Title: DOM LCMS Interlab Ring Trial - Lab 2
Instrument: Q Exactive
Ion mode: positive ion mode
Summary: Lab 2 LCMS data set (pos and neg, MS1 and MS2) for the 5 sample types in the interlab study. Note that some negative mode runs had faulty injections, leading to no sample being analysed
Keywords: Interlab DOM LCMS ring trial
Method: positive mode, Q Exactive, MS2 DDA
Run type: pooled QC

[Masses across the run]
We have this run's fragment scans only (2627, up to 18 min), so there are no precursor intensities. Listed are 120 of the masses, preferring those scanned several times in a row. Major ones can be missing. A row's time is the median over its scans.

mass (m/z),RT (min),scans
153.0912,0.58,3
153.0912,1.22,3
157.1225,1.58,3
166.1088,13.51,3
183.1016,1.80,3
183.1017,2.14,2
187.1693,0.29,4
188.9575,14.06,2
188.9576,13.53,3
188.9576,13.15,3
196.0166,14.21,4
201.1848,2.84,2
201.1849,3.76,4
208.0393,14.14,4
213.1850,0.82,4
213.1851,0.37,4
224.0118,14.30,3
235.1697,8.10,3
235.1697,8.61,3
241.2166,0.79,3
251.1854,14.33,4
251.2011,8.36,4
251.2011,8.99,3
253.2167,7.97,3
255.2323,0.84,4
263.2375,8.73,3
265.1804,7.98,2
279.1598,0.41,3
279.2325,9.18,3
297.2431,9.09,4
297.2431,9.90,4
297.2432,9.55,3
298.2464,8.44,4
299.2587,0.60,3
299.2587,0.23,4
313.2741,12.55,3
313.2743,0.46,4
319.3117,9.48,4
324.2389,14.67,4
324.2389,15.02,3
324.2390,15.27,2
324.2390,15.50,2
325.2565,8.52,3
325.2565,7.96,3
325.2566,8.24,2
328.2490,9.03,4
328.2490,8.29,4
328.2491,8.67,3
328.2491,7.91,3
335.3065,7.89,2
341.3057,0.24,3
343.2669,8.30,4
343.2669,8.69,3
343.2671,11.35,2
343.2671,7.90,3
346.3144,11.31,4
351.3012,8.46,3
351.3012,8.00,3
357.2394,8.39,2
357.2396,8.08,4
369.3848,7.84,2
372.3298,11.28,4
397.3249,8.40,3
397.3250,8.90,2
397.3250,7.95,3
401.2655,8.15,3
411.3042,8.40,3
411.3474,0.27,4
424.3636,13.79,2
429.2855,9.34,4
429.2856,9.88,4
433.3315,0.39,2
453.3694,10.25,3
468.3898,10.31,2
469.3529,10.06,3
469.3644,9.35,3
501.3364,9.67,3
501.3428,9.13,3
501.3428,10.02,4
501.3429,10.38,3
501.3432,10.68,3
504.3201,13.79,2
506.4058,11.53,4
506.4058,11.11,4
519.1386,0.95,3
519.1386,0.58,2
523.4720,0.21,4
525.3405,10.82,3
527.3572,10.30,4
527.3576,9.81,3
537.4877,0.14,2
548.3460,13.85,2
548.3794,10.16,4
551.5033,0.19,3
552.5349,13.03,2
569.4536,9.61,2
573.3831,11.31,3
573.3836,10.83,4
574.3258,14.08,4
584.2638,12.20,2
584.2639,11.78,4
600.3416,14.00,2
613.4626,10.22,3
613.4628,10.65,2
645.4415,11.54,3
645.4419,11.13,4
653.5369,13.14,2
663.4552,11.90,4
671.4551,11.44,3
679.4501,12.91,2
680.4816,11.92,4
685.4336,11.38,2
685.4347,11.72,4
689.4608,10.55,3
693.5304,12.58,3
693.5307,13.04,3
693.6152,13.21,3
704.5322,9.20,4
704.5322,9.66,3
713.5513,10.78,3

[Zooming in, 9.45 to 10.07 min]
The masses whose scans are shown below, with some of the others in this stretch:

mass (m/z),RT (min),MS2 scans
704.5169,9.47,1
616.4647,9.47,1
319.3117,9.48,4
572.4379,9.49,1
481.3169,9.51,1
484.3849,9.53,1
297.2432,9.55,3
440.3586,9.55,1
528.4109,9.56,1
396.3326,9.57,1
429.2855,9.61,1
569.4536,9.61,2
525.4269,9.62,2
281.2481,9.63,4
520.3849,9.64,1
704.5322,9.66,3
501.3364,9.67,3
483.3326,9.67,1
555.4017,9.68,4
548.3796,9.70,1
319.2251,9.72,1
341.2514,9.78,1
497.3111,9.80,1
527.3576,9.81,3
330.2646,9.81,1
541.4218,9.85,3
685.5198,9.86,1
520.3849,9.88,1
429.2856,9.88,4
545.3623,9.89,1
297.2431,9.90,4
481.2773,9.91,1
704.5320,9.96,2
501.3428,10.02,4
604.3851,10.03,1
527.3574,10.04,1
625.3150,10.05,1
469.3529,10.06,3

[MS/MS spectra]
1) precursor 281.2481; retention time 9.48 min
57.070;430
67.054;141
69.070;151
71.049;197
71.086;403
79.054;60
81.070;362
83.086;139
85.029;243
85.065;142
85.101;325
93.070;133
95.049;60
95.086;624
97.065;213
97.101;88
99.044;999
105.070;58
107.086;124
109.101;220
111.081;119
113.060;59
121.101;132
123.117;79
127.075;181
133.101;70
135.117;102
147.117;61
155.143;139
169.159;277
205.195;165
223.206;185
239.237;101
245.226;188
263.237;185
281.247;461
The ion is C18H33O2+. (p = 1.00).
Peak assignments: 57.070: C4H9+; 67.054: C5H7+; 69.070: C5H9+; 71.049: C4H7O+; 71.086: C5H11+; 79.054: C6H7+; 81.070: C6H9+; 83.086: C6H11+ (loss of C12H22O2); 85.029: C4H5O2+ (loss of C14H28); 85.065: C5H9O+ (loss of C13H24O); 85.101: C6H13+ (loss of C12H20O2); 93.070: C7H9+ (loss of C11H24O2); 95.049: C6H7O+ (loss of C12H26O); 95.086: C7H11+ (loss of C11H22O2); 97.065: C6H9O+ (loss of C12H24O); 97.101: C7H13+ (loss of C11H20O2); 99.044: C5H7O2+ (loss of C13H26); 105.070: C8H9+; 107.086: C8H11+ (loss of C10H22O2); 109.101: C8H13+ (loss of C10H20O2); 111.081: C7H11O+ (loss of C11H22O); 113.060: C6H9O2+ (loss of C12H24); 127.075: C7H11O2+ (loss of C11H22); 133.101: C10H13+; 135.117: C10H15+ (loss of C8H18O2); 147.117: C11H15+; 155.143: C10H19O+ (loss of C8H14O); 169.159: C11H21O+ (loss of C7H12O); 205.195: C15H25+ (loss of C3H8O2); 223.206: C15H27O+ (loss of C3H6O); 239.237: C16H31O+ (loss of C2H2O); 245.226: C18H29+ (loss of 2 H2O); 263.237: C18H31O+ (loss of H2O); 281.247: precursor
Structure candidates for C18H32O2 [M+H]+, most likely first: octadec-9-ene-2,5-dione, CCCCCCCCC=CCCCC(=O)CCC(C)=O: 0.06; none of these: 0.94

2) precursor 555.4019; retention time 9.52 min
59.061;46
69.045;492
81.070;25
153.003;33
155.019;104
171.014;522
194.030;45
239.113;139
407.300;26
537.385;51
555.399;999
Small ions: 69.045 C3H5N2+, 59.061 C2H7N2+.

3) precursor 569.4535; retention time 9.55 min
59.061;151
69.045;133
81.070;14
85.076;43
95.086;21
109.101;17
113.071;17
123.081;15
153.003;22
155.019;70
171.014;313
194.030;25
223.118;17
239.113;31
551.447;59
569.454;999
Small ions: 113.071 C5H9N2O+, 109.101 C8H13+, 95.086 C7H11+, 85.076 C4H9N2+, 69.045 C3H5N2+, 59.061 C2H7N2+.

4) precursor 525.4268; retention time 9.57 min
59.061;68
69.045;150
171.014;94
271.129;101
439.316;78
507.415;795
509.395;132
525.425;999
Formula only (level 4): C30H56N2O5, [M+H]+.
Peak assignments: 59.061: C2H7N2+; 69.045: C3H5N2+; 271.129: C12H19N2O5+; 439.316: C24H43N2O5+ (loss of C6H14); 507.415: C30H55N2O4+ (loss of H2O); 509.395: C29H53N2O5+ (loss of CH4); 525.425: precursor

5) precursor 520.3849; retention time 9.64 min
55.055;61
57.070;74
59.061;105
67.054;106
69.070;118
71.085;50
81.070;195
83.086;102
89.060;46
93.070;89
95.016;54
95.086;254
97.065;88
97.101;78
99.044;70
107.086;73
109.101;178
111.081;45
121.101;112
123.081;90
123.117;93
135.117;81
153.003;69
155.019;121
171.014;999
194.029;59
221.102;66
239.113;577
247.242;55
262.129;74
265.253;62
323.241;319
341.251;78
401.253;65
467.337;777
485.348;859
Mass differences fit H2O + NH3 to 485.348. Small ions: 135.117 C10H15+, 109.101 C8H13+, 107.086 C8H11+, 99.044 C5H7O2+, 97.101 C7H13+, 97.065 C6H9O+, 95.086 C7H11+, 93.070 C7H9+, 83.086 C6H11+, 81.070 C6H9+, 71.085 C5H11+, 69.070 C5H9+, 67.054 C5H7+, 59.061 C2H7N2+, 57.070 C4H9+, 55.055 C4H7+.

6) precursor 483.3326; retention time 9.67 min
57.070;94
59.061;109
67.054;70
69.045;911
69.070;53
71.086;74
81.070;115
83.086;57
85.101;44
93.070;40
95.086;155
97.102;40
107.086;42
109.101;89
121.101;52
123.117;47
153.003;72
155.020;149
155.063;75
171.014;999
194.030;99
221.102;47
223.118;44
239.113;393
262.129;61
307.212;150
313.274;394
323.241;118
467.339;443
Ion formula probably C27H47O7+. This spectrum alone may not be enough to confirm it. Much of the strong signal is not assigned to this ion.

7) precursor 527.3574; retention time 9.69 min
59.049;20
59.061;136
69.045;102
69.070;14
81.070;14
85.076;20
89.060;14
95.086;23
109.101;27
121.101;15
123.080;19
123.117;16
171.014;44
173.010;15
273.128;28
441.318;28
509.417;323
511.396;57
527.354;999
Small ions: 109.101 C8H13+, 95.086 C7H11+, 85.076 C4H9N2+, 69.045 C3H5N2+, 59.061 C2H7N2+, 59.049 C3H7O+.

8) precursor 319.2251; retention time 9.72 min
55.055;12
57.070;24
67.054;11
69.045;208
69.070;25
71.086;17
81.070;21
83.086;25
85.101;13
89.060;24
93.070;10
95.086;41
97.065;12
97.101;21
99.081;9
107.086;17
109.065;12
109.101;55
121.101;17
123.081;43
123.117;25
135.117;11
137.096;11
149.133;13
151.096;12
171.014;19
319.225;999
The ion is C18H32NaO3+. This ion alone may not settle the call. (p = 0.96).
Peak assignments: 55.055: C4H7+; 57.070: C4H9+; 67.054: C5H7+; 69.070: C5H9+; 71.086: C5H11+; 81.070: C6H9+; 83.086: C6H11+; 85.101: C6H13+; 93.070: C7H9+; 95.086: C7H11+; 97.065: C6H9O+; 97.101: C7H13+; 99.081: C6H11O+; 107.086: C8H11+; 109.065: C7H9O+; 109.101: C8H13+; 135.117: C10H15+ (loss of C8H17NaO3); 137.096: C9H13O+ (loss of C9H19NaO2); 149.133: C11H17+ (loss of C7H15NaO3); 319.225: precursor

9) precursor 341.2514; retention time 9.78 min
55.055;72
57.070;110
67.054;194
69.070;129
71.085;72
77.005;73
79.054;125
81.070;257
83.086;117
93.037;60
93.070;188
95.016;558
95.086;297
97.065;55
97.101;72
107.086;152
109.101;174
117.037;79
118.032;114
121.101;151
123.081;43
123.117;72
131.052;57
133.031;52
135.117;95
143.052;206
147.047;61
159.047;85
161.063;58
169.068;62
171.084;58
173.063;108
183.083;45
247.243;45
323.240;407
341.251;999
Mass differences fit H2O to 323.240. Small ions: 135.117 C10H15+, 109.101 C8H13+, 107.086 C8H11+, 97.101 C7H13+, 97.065 C6H9O+, 95.086 C7H11+, 93.070 C7H9+, 83.086 C6H11+, 81.070 C6H9+, 79.054 C6H7+, 71.085 C5H11+, 69.070 C5H9+, 67.054 C5H7+, 57.070 C4H9+, 55.055 C4H7+.

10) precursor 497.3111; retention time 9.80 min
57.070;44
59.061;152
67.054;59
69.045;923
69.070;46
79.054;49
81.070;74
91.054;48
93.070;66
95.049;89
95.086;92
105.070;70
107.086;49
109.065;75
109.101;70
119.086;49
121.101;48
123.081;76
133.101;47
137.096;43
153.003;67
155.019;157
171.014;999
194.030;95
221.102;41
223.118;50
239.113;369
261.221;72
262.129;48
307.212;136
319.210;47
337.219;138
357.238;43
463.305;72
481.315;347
Ion formula probably C27H45O8+. (p = 0.61).
Peak assignments: 57.070: C4H9+; 67.054: C5H7+; 69.070: C5H9+; 79.054: C6H7+; 81.070: C6H9+; 91.054: C7H7+; 93.070: C7H9+; 95.049: C6H7O+; 95.086: C7H11+; 105.070: C8H9+; 107.086: C8H11+; 109.065: C7H9O+; 109.101: C8H13+; 119.086: C9H11+; 133.101: C10H13+; 137.096: C9H13O+; 221.102: C9H17O6+; 223.118: C9H19O6+; 239.113: C9H19O7+; 261.221: C18H29O+; 307.212: C15H31O6+ (loss of C12H14O2)

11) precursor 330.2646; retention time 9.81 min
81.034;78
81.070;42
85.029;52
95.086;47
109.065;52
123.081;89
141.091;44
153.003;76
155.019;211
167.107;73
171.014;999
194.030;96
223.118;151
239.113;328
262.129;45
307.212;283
The ion is C18H36NO4+. A better scan would help confirm this. Much of the strong signal is not assigned to this ion.

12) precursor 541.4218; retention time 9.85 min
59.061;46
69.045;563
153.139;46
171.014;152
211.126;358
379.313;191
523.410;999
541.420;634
Ion formula probably C30H57N2O6+. This ion alone may not settle the call.

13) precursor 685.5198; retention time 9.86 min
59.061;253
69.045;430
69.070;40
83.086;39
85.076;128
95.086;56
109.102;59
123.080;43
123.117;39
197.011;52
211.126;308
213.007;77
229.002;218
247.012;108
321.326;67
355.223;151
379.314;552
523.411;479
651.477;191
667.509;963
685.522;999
Mass differences fit H2O to 667.509. Small ions: 109.102 C8H13+, 95.086 C7H11+, 85.076 C4H9N2+, 69.045 C3H5N2+, 59.061 C2H7N2+.

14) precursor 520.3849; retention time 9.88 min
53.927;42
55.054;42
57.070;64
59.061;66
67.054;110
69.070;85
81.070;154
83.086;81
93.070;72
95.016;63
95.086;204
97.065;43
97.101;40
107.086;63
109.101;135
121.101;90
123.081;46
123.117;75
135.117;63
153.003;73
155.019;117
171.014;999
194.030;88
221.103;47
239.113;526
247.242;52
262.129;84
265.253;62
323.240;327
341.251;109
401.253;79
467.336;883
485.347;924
Ion formula probably C27H54NO8+. This ion alone may not settle the call. (p = 0.64).
Peak assignments: 55.054: C4H7+; 57.070: C4H9+; 67.054: C5H7+; 69.070: C5H9+; 81.070: C6H9+; 83.086: C6H11+; 93.070: C7H9+; 95.086: C7H11+; 97.065: C6H9O+; 97.101: C7H13+; 107.086: C8H11+; 109.101: C8H13+; 135.117: C10H15+; 194.030: C5H8NO7+; 221.103: C9H17O6+; 239.113: C9H19O7+; 247.242: C18H31+; 262.129: C11H20NO6+; 265.253: C18H33O+; 467.336: C27H47O6+ (loss of 2 H2O + NH3); 485.347: C27H49O7+ (loss of H2O + NH3)

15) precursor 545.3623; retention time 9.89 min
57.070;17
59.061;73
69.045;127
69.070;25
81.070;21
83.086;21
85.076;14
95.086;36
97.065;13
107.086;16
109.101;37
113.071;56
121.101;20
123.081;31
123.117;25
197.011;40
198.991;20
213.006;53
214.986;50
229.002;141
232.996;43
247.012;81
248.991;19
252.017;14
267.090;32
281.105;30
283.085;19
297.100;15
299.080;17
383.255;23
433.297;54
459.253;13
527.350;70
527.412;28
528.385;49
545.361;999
Small ions: 113.071 C5H9N2O+, 109.101 C8H13+, 107.086 C8H11+, 97.065 C6H9O+, 95.086 C7H11+, 85.076 C4H9N2+, 83.086 C6H11+, 81.070 C6H9+, 69.070 C5H9+, 69.045 C3H5N2+, 59.061 C2H7N2+, 57.070 C4H9+.

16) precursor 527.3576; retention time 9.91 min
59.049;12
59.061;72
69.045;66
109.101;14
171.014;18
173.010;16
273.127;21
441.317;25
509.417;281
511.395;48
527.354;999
Small ions: 109.101 C8H13+, 69.045 C3H5N2+, 59.061 C2H7N2+.

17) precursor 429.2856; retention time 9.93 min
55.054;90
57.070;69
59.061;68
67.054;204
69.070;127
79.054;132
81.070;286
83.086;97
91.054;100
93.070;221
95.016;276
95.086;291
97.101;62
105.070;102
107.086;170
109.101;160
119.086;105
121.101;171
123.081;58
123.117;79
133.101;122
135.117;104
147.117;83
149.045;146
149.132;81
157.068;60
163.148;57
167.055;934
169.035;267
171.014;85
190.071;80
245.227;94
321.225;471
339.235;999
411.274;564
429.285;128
Ion formula probably C23H41O7+. This ion alone may not settle the call. (p = 0.52).
Peak assignments: 55.054: C4H7+; 57.070: C4H9+; 67.054: C5H7+; 69.070: C5H9+; 79.054: C6H7+; 81.070: C6H9+; 83.086: C6H11+; 91.054: C7H7+; 93.070: C7H9+; 95.086: C7H11+; 97.101: C7H13+; 105.070: C8H9+; 107.086: C8H11+; 109.101: C8H13+; 119.086: C9H11+; 133.101: C10H13+; 135.117: C10H15+; 147.117: C11H15+; 149.045: C5H9O5+; 149.132: C11H17+; 163.148: C12H19+; 167.055: C5H11O6+; 169.035: C4H9O7+; 245.227: C18H29+ (loss of C5H12O7); 411.274: C23H39O6+ (loss of H2O); 429.285: precursor

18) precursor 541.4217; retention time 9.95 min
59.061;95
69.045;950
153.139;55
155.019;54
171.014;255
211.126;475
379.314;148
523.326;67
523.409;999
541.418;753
Small ions: 153.139 C9H17N2+, 69.045 C3H5N2+, 59.061 C2H7N2+.

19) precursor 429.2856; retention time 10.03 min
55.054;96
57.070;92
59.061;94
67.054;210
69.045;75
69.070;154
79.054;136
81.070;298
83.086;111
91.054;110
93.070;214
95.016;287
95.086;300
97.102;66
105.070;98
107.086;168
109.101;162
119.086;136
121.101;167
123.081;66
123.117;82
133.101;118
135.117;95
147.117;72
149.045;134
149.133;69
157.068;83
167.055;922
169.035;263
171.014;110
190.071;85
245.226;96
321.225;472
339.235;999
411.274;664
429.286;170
Small ions: 149.133 C11H17+, 149.045 C5H9O5+, 147.117 C11H15+, 135.117 C10H15+, 133.101 C10H13+, 119.086 C9H11+, 109.101 C8H13+, 107.086 C8H11+, 105.070 C8H9+, 97.102 C7H13+, 95.086 C7H11+, 93.070 C7H9+, 91.054 C7H7+, 83.086 C6H11+, 81.070 C6H9+, 79.054 C6H7+, 69.070 C5H9+, 69.045 C3H5N2+, 67.054 C5H7+, 59.061 C2H7N2+, 57.070 C4H9+, 55.054 C4H7+.

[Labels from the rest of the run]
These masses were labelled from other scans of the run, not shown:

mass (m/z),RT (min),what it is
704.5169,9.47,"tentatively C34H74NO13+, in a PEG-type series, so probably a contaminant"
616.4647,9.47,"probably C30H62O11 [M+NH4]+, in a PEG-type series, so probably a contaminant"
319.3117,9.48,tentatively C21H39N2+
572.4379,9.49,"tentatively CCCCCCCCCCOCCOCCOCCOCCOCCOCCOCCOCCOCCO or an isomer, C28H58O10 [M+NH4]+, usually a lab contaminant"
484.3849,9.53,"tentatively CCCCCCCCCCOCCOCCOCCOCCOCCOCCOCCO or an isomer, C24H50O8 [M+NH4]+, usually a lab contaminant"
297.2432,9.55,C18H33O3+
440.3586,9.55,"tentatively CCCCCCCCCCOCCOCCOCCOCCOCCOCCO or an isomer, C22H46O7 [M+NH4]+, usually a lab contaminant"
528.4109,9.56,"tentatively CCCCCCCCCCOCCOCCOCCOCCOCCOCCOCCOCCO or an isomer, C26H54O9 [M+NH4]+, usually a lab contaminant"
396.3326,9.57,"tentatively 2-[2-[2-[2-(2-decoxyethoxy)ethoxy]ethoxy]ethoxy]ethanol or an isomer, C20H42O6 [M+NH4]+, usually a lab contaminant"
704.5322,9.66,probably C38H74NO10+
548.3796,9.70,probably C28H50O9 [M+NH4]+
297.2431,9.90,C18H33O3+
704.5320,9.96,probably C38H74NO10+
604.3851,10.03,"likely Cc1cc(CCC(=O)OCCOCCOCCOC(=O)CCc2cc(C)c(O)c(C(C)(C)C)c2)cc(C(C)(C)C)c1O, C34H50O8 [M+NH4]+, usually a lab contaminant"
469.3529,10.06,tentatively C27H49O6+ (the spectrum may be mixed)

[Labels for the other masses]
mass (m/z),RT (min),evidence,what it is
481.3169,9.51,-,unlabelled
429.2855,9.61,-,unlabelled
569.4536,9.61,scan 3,unlabelled
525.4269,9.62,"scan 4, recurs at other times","probably C30H56N2O5 [M+H]+ (perhaps background, or a peak's tail)"
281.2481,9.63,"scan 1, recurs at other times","C18H33O2+ (perhaps background, or a peak's tail)"
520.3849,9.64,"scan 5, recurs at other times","unlabelled (perhaps background, or a peak's tail)"
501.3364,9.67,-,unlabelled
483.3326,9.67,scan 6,tentatively C27H47O7+ (the spectrum may be mixed)
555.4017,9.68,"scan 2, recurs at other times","unlabelled (perhaps background, or a peak's tail)"
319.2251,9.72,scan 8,probably C18H32NaO3+
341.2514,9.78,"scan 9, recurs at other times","unlabelled (perhaps background, or a peak's tail)"
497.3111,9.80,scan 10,tentatively C27H45O8+
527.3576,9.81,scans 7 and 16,unlabelled
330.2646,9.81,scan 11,probably C18H36NO4+ (the spectrum may be mixed)
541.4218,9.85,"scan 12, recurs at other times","tentatively C30H57N2O6+ (perhaps background, or a peak's tail)"
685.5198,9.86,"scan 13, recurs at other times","unlabelled (perhaps background, or a peak's tail)"
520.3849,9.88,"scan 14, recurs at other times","tentatively C27H54NO8+ (perhaps background, or a peak's tail)"
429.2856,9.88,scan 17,tentatively C23H41O7+
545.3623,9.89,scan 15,unlabelled
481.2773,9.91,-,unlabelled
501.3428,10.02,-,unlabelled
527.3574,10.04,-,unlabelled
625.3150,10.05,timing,"probably [M+K]+ of the molecule that gives 604.3851 (C34H50O8), usually a lab contaminant"

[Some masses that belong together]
- At 10.03 min, 2 masses probably come from one molecule, likely Cc1cc(CCC(=O)OCCOCCOCCOC(=O)CCc2cc(C)c(O)c(C(C)(C)C)c2)cc(C(C)(C)C)c1O (C34H50O8), usually a lab contaminant: 604.3851 [M+NH4]+ and 625.3150 [M+K]+.